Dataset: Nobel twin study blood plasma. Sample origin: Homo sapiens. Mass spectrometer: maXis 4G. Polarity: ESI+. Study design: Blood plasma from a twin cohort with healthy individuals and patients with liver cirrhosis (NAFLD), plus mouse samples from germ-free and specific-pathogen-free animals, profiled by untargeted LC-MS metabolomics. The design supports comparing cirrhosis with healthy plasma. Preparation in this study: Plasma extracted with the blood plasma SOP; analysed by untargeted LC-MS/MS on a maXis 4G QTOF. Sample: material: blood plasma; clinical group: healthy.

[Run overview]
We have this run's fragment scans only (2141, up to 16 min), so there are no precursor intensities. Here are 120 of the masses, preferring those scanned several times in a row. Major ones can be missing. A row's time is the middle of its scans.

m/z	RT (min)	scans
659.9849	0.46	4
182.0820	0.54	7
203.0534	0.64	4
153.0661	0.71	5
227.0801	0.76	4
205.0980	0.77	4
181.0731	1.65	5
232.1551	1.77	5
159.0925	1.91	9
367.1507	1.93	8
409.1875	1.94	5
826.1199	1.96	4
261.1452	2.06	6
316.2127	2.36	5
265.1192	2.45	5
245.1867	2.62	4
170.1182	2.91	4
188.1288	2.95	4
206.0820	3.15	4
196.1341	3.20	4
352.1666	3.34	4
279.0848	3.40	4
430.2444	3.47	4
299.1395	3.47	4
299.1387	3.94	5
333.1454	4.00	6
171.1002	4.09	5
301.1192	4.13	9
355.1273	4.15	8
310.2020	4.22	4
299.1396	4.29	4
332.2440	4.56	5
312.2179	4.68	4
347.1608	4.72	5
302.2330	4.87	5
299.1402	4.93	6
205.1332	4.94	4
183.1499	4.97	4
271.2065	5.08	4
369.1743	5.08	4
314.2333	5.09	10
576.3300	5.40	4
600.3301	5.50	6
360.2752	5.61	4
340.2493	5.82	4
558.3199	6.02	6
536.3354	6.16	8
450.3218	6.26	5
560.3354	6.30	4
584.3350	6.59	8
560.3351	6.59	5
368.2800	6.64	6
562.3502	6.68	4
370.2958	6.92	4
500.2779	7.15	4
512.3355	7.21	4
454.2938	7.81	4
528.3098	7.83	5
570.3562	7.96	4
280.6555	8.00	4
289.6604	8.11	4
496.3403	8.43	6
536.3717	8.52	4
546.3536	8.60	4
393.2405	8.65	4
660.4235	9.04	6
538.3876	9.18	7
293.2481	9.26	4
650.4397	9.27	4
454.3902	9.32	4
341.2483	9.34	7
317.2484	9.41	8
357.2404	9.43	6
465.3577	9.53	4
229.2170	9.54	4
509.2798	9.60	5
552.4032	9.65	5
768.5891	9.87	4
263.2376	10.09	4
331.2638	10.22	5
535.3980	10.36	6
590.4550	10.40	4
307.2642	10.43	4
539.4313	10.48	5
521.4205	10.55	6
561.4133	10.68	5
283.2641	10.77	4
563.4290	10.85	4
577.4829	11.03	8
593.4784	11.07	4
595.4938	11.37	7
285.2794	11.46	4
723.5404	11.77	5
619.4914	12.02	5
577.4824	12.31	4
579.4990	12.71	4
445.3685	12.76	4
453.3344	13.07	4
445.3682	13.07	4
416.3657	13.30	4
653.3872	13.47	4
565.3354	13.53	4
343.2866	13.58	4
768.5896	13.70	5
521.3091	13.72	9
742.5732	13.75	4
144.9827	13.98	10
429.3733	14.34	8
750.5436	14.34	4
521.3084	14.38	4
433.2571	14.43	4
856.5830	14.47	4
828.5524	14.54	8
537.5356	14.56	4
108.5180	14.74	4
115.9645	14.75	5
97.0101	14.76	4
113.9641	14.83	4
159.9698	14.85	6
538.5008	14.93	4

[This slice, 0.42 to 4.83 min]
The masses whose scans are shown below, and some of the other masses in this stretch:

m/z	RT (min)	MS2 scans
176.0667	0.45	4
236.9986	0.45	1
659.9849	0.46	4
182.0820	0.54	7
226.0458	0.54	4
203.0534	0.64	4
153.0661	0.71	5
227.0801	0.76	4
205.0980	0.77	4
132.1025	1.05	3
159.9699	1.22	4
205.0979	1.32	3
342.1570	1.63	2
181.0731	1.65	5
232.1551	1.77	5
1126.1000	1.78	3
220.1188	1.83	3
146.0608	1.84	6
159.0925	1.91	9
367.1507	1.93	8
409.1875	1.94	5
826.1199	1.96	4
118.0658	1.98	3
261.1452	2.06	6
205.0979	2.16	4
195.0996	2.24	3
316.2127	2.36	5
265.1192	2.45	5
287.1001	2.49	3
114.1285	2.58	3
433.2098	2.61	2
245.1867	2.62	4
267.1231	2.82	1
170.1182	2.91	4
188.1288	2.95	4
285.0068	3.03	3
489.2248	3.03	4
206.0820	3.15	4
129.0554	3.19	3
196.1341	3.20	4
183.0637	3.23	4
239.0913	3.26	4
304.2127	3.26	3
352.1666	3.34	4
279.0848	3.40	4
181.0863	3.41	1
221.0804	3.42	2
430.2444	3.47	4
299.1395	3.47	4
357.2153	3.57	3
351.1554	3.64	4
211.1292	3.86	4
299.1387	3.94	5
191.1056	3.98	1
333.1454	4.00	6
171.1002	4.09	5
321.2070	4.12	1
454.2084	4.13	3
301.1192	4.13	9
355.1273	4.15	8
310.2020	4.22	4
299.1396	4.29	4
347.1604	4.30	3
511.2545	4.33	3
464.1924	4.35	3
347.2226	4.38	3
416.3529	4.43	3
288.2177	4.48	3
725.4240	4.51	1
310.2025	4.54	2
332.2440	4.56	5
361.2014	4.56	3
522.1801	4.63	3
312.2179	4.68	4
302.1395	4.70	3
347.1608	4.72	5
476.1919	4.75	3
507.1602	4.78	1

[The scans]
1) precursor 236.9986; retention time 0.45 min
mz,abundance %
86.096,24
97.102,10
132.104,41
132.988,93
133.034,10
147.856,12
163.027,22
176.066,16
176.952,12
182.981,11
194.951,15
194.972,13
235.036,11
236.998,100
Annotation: Neutral losses: C3H6 to 194.951.

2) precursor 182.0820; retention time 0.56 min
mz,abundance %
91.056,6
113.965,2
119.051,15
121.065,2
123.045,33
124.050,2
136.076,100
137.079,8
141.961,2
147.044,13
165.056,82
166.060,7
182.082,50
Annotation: Neutral formula C9H11NO3 ([M+H]+); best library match Tyrosine, SMILES C(=O)(O)C(N)Cc1ccc(O)cc1. (Organic acids and derivatives > Carboxylic acids and derivatives).
Peak formulas, by exact mass: 182.082 precursor; 165.056 C9H9O3+ (NH3 lost); 147.044 C9H7O2+ (H2O + NH3 lost); 136.076 C8H10NO+ (CH2O2 lost); 123.045 C7H7O2+ (C2H5NO lost); 121.065 C8H9O+ (CH3NO2 lost)

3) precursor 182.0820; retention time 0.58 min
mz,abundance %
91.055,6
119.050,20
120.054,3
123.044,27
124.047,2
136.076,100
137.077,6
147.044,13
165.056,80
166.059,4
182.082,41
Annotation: [M+H]+ of Tyrosine (C9H11NO3); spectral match. NC(Cc1ccc(O)cc1)C(=O)O. Compound class: Carboxylic acids and derivatives.
Peak formulas, by exact mass: 182.082 precursor; 165.056 C9H9O3+ (NH3 lost); 147.044 C9H7O2+ (H2O + NH3 lost); 136.076 C8H10NO+ (CH2O2 lost); 123.044 C7H7O2+ (C2H5NO lost); 119.050 C8H7O+ (CH5NO2 lost); 91.055 C7H7+ (C2H5NO3 lost)

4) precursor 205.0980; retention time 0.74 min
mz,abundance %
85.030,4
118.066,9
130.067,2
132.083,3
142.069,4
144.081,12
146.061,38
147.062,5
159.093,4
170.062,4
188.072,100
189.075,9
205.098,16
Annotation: [M+H]+, C11H12N2O2, NC(Cc1c[nH]c2ccccc12)C(=O)O, Tryptophan [level 2] The isomer O=C(O)CNCc1c[nH]c2ccccc12 fits about as well.
Peak formulas, by exact mass: 205.098 precursor; 188.072 C11H10NO2+ (NH3 lost); 159.093 C10H11N2+ (CH2O2 lost); 146.061 C9H8NO+ (C2H5NO lost); 144.081 C10H10N+ (CH3NO2 lost); 130.067 C9H8N+ (C2H5NO2 lost); 118.066 C8H8N+ (C3H5NO2 lost)

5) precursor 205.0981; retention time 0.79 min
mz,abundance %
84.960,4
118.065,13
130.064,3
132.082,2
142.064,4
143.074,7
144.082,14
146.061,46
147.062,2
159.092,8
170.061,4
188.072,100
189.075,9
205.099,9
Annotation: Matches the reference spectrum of Tryptophan. Formula C11H12N2O2, ion [M+H]+, structure NC(Cc1c[nH]c2ccccc12)C(=O)O. Alternative with the same formula: O=C(O)CNCc1c[nH]c2ccccc12. Compound class: Organoheterocyclic compounds > Indoles and derivatives.
Peak formulas, by exact mass: 205.099 precursor; 188.072 C11H10NO2+ (NH3 lost); 170.061 C11H8NO+ (H2O + NH3 lost); 159.092 C10H11N2+ (CH2O2 lost); 146.061 C9H8NO+ (C2H5NO lost); 144.082 C10H10N+ (CH3NO2 lost); 132.082 C9H10N+ (C2H3NO2 lost)

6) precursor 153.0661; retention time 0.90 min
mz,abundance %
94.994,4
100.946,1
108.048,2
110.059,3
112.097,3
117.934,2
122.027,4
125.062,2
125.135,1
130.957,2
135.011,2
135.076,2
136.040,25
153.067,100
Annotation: Ion C7H9N2O2+, likely [M+H]+ of C7H8N2O2; structure open. (p = 0.95).
Peak formulas, by exact mass: 153.067 precursor; 136.040 C7H6NO2+ (NH3 lost)
Structure candidates for C7H8N2O2 [M+H]+, most likely first: N1-Methyl-4-pyridone-3-carboxamide, Cn1ccc(=O)c(C(N)=O)c1, p=0.33; 3-ethanimidoyl-4-hydroxy-1H-pyridin-2-one, CC(=N)c1c(O)cc[nH]c1=O, p=0.04; none of these, p=0.63

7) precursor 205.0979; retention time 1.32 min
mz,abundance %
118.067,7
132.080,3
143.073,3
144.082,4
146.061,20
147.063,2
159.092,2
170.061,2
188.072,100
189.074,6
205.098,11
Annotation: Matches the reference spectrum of Tryptophan. Formula C11H12N2O2, ion [M+H]+, structure NC(Cc1c[nH]c2ccccc12)C(=O)O. Alternative with the same formula: O=C(O)CNCc1c[nH]c2ccccc12. Compound class: Organoheterocyclic compounds / Indoles and derivatives.
Peak formulas, by exact mass: 205.098 precursor; 188.072 C11H10NO2+ (NH3 lost); 170.061 C11H8NO+ (H2O + NH3 lost); 159.092 C10H11N2+ (CH2O2 lost); 146.061 C9H8NO+ (C2H5NO lost); 144.082 C10H10N+ (CH3NO2 lost)

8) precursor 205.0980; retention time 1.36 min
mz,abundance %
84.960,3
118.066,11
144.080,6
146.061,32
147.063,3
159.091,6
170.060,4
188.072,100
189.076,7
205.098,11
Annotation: Level 2: Tryptophan | C11H12N2O2 | [M+H]+ | NC(Cc1c[nH]c2ccccc12)C(=O)O The isomer O=C(O)CNCc1c[nH]c2ccccc12 fits about as well.
Peak formulas, by exact mass: 205.098 precursor; 188.072 C11H10NO2+ (NH3 lost); 170.060 C11H8NO+ (H2O + NH3 lost); 146.061 C9H8NO+ (C2H5NO lost); 144.080 C10H10N+ (CH3NO2 lost); 118.066 C8H8N+ (C3H5NO2 lost)

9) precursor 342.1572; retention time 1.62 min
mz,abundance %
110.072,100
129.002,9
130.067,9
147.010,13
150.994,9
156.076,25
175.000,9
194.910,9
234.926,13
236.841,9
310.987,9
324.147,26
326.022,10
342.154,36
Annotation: Composition C17H20N5O3+; not identified further. (p = 0.94).
Peak formulas, by exact mass: 342.154 precursor; 324.147 C17H18N5O2+ (H2O lost); 110.072 C5H8N3+

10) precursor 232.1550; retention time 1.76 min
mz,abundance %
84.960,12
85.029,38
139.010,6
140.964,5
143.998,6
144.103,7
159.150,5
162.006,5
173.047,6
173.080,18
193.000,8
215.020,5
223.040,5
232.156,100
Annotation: [M+H]+ of CAR 4:0, C11H21NO4 (rule-based lipid annotation).
Peak formulas, by exact mass: 232.156 precursor; 144.103 C7H14NO2+ (C4H8O2 lost); 85.029 C4H5O2+ (C7H17NO2 lost)

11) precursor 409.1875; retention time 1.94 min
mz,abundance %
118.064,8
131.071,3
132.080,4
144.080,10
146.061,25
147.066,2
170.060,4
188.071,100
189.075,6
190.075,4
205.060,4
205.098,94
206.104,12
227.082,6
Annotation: Composition C22H25N4O4+; not identified further. (p = 0.99). Likely class: Indoles and derivatives.
Peak formulas, by exact mass: 227.082 C13H11N2O2+ (C9H14N2O2 lost); 205.098 C11H13N2O2+; 188.071 C11H10NO2+; 170.060 C11H8NO+; 146.061 C9H8NO+

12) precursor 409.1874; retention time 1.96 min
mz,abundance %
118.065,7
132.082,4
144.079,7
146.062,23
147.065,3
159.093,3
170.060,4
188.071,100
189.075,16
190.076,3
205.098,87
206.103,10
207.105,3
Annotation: Composition C22H25N4O4+; not identified further. (p = 0.99). Likely class: Indoles and derivatives.
Peak formulas, by exact mass: 205.098 C11H13N2O2+; 188.071 C11H10NO2+; 146.062 C9H8NO+; 132.082 C9H10N+; 118.065 C8H8N+

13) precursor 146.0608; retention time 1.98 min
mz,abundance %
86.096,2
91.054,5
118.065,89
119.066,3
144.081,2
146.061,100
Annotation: Composition C9H8NO+; not identified further. (p = 1.00).
Peak formulas, by exact mass: 146.061 precursor; 118.065 C8H8N+ (CO lost); 91.054 C7H7+ (C2HNO lost)

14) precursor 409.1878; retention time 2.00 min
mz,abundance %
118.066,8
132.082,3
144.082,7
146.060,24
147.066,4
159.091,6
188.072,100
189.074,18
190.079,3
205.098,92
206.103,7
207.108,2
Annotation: Composition C22H25N4O4+; not identified further. (p = 0.99).
Peak formulas, by exact mass: 205.098 C11H13N2O2+; 188.072 C11H10NO2+; 146.060 C9H8NO+; 144.082 C10H10N+; 118.066 C8H8N+

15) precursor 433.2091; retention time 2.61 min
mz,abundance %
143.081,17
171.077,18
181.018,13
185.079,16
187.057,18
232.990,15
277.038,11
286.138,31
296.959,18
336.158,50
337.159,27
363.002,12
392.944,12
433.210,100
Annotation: Small ions: 171.077 C7H11N2O3+, 143.081 C6H11N2O2+.

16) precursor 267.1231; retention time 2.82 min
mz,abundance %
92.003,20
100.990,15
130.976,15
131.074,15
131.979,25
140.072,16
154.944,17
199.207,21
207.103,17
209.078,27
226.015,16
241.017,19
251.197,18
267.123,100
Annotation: Neutral losses: C2H4O2 to 207.103.

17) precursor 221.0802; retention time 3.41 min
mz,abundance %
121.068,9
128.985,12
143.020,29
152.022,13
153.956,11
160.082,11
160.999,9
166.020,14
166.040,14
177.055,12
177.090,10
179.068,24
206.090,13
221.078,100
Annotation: Neutral losses: CO2 to 177.090.

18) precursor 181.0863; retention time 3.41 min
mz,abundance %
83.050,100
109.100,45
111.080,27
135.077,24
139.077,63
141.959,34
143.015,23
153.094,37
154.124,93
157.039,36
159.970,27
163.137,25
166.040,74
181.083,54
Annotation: Neutral losses: C2H2O to 139.077. Small ions: 139.077 C8H11O2+, 83.050 C5H7O+.

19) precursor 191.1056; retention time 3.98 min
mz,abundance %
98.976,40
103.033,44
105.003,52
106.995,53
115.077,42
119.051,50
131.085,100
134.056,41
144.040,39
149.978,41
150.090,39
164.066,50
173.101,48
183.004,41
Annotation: Neutral losses: C2H4O2 to 131.085. Small ions: 115.077 C6H11O2+.

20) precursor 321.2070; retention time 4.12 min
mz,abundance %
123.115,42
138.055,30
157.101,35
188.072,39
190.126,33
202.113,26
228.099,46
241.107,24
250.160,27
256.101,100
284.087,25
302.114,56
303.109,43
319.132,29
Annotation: Best ion formula, uncertain: C19H29O4+. A better scan would help confirm this. Much of the strong signal is not assigned to this ion.

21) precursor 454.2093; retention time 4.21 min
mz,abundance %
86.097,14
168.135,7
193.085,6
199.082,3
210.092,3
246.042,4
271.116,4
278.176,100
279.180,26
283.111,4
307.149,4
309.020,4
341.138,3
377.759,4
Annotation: Ion C22H32NO9+, likely [M+H]+ of C22H31NO9; structure open. (p = 0.92).
Peak formulas, by exact mass: 278.176 C16H24NO3+ (C6H8O6 lost); 86.097 C5H12N+
Structure candidates for C22H31NO9 [M+H]+, most likely first: O=C(O)C1OC(Oc2cc(CCCCC(=O)N3CCCCC3)ccc2O)C(O)C(O)C1O (in silico), p=0.12; O=C(O)C1OC(Oc2ccc(CCCCC(=O)N3CCCCC3)cc2O)C(O)C(O)C1O (in silico), p=0.10; none of these, p=0.78

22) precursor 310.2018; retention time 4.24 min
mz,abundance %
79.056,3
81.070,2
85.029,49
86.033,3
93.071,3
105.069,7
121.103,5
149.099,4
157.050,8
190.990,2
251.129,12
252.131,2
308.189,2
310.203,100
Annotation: [M+H]+ of CAR 10:3, C17H27NO4 (rule-based lipid annotation).
Peak formulas, by exact mass: 310.203 precursor; 251.129 C14H19O4+ (C3H9N lost); 157.050 C7H9O4+ (C10H19N lost); 93.071 C7H9+; 85.029 C4H5O2+; 81.070 C6H9+

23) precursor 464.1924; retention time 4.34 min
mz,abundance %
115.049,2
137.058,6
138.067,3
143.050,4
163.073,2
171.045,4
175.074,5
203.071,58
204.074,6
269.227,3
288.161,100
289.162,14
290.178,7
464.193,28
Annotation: Ion C23H30NO9+, likely [M+H]+ of C23H29NO9; structure open. (p = 0.94). Likely class: Organooxygen compounds.
Peak formulas, by exact mass: 464.193 precursor; 288.161 C17H22NO3+ (C6H8O6 lost); 203.071 C12H11O3+; 171.045 C11H7O2+; 143.050 C10H7O+
Structure candidates for C23H29NO9 [M+H]+, most likely first: COc1cc(C=CC=CC(=O)N2CCCCC2)ccc1OC1OC(C(=O)O)C(O)C(O)C1O (in silico), p=0.21; COc1ccc(C=CC=CC(=O)N2CCCCC2)cc1OC1OC(C(=O)O)C(O)C(O)C1O (in silico), p=0.03; none of these, p=0.76

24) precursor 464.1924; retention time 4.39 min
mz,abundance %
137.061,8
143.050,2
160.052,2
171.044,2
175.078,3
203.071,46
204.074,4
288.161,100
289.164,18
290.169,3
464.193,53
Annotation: Ion C23H30NO9+, likely [M+H]+ of C23H29NO9; structure open. (p = 0.97).
Peak formulas, by exact mass: 464.193 precursor; 288.161 C17H22NO3+ (C6H8O6 lost); 203.071 C12H11O3+; 137.061 C8H9O2+
Structure candidates for C23H29NO9 [M+H]+, most likely first: COc1cc(C=CC=CC(=O)N2CCCCC2)ccc1OC1OC(C(=O)O)C(O)C(O)C1O (in silico), p=0.21; COc1ccc(C=CC=CC(=O)N2CCCCC2)cc1OC1OC(C(=O)O)C(O)C(O)C1O (in silico), p=0.03; none of these, p=0.76

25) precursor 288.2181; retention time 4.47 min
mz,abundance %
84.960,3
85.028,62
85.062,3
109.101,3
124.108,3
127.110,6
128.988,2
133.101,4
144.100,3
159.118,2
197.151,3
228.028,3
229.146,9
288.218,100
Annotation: Composition C15H30NO4+; not identified further. (p = 1.00). Likely class: Fatty Acyls.
Peak formulas, by exact mass: 288.218 precursor; 109.101 C8H13+ (C7H17NO4 lost); 85.028 C4H5O2+

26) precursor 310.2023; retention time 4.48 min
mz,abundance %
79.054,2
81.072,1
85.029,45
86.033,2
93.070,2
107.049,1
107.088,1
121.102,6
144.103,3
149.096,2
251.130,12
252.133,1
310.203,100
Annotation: [M+H]+ of CAR 10:3, C17H27NO4 (rule-based lipid annotation).
Peak formulas, by exact mass: 310.203 precursor; 251.130 C14H19O4+ (C3H9N lost); 149.096 C10H13O+ (C7H15NO3 lost); 144.103 C7H14NO2+ (C10H14O2 lost); 121.102 C9H13+ (C8H15NO4 lost); 93.070 C7H9+; 85.029 C4H5O2+

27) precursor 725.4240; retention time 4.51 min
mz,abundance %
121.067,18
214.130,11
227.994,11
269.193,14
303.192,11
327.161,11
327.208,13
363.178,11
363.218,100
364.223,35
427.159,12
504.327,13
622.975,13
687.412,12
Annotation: Best ion formula, uncertain: C42H61O10+. A better scan would help confirm this.

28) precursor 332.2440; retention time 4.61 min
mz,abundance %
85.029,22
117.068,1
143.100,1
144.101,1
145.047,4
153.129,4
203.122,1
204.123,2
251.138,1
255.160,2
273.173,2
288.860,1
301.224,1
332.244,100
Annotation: acylcarnitine; CAR 10:0;O; C17H33NO5; [M+H]+.
Peak formulas, by exact mass: 332.244 precursor; 255.160 C14H23O4+; 204.123 C9H18NO4+ (C8H16O lost); 153.129 C10H17O+ (C7H17NO4 lost); 85.029 C4H5O2+

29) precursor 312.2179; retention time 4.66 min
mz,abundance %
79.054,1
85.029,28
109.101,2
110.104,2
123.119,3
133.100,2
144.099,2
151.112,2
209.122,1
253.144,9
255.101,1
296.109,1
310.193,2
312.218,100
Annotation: Composition C17H30NO4+; not identified further. (p = 0.93). Likely class: Fatty Acyls.
Peak formulas, by exact mass: 312.218 precursor; 253.144 C14H21O4+ (C3H9N lost); 151.112 C10H15O+ (C7H15NO3 lost); 109.101 C8H13+; 85.029 C4H5O2+; 79.054 C6H7+

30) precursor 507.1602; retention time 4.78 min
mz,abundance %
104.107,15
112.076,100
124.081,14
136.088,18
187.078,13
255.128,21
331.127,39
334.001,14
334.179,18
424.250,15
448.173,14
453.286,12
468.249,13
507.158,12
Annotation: Neutral losses: C6H8O6 to 331.127. Small ions: 112.076 C6H10NO+, 104.107 C5H14NO+.

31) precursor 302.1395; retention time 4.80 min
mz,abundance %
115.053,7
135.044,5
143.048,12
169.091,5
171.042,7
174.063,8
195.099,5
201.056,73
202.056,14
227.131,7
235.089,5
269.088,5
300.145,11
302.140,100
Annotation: Composition C17H20NO4+; not identified further. (p = 0.98).
Peak formulas, by exact mass: 302.140 precursor; 201.056 C12H9O3+ (C5H11NO lost)

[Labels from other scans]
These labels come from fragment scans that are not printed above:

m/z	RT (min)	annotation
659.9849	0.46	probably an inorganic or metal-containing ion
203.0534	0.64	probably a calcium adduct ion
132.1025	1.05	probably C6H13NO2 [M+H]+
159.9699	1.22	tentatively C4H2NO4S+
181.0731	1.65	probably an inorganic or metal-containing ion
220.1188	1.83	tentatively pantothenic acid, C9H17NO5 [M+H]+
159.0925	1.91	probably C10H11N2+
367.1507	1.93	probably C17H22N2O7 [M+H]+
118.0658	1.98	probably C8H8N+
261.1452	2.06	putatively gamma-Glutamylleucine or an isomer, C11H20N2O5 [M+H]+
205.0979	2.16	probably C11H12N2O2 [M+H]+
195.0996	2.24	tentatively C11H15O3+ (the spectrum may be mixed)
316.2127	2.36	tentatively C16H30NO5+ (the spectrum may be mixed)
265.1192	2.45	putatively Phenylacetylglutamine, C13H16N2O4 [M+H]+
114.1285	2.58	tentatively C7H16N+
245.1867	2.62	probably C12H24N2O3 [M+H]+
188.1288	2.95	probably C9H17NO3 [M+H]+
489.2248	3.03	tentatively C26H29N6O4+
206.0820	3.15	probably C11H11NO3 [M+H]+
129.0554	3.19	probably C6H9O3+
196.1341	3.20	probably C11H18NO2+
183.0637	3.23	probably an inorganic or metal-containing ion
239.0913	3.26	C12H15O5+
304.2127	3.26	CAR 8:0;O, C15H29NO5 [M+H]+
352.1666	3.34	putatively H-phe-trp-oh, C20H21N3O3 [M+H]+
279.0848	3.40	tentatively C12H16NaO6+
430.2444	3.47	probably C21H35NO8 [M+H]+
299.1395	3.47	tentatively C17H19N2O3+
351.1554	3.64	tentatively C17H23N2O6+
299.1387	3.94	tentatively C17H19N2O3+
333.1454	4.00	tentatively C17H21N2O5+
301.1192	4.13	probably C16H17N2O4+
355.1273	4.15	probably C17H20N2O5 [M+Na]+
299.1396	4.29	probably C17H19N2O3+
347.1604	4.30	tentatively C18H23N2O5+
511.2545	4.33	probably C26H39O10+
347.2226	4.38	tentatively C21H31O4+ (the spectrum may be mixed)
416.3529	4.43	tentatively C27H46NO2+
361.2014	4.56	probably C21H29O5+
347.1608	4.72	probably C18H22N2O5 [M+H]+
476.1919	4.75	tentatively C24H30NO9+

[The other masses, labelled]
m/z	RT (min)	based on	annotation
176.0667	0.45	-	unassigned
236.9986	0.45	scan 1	unassigned
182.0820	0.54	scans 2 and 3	putatively Tyrosine, C9H11NO3 [M+H]+
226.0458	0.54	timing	probably [M+2Na-H]+ of the molecule that gives 182.0820 (putatively Tyrosine)
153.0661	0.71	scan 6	probably C7H8N2O2 [M+H]+
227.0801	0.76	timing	probably [M+Na]+ of the molecule that gives 205.0980 (putatively Tryptophan or an isomer)
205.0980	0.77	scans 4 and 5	putatively Tryptophan or an isomer, C11H12N2O2 [M+H]+
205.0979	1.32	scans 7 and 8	putatively Tryptophan or an isomer, C11H12N2O2 [M+H]+
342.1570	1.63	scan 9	C17H20N5O3+
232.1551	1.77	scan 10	CAR 4:0, C11H21NO4 [M+H]+
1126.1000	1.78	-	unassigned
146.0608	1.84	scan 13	C9H8NO+
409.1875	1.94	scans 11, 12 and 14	C22H25N4O4+
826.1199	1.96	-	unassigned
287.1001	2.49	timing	probably [M+Na]+ of the molecule that gives 265.1192 (putatively Phenylacetylglutamine)
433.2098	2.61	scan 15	unassigned
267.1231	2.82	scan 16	unassigned
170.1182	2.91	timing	probably [M+H-H2O]+ of the molecule that gives 188.1288 (C9H17NO3)
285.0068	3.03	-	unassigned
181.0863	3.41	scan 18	unassigned
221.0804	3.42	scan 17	unassigned
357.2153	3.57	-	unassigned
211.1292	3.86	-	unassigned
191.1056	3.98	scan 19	unassigned
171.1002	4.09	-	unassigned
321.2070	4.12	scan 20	tentatively C19H29O4+ (the spectrum may be mixed)
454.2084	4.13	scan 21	probably C22H31NO9 [M+H]+
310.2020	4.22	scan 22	CAR 10:3, C17H27NO4 [M+H]+
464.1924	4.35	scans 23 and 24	probably C23H29NO9 [M+H]+
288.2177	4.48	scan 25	C15H30NO4+
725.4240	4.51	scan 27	tentatively C42H61O10+
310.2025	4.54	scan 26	CAR 10:3, C17H27NO4 [M+H]+
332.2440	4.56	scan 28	CAR 10:0;O, C17H33NO5 [M+H]+
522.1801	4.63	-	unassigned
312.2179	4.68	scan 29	C17H30NO4+
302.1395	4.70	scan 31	C17H20NO4+
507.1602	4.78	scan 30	unassigned

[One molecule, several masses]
- At 0.54 min, 2 masses probably come from one molecule, putatively Tyrosine (C9H11NO3): 182.0820 [M+H]+ and 226.0458 [M+2Na-H]+.
- At 0.77 min, 2 masses probably come from one molecule, putatively Tryptophan or an isomer (C11H12N2O2): 205.0980 [M+H]+ and 227.0801 [M+Na]+.
- At 2.45 min, 2 masses probably come from one molecule, putatively Phenylacetylglutamine (C13H16N2O4): 265.1192 [M+H]+ and 287.1001 [M+Na]+.
- At 2.95 min, 2 masses probably come from one molecule, C9H17NO3: 188.1288 [M+H]+ and 170.1182 [M+H-H2O]+.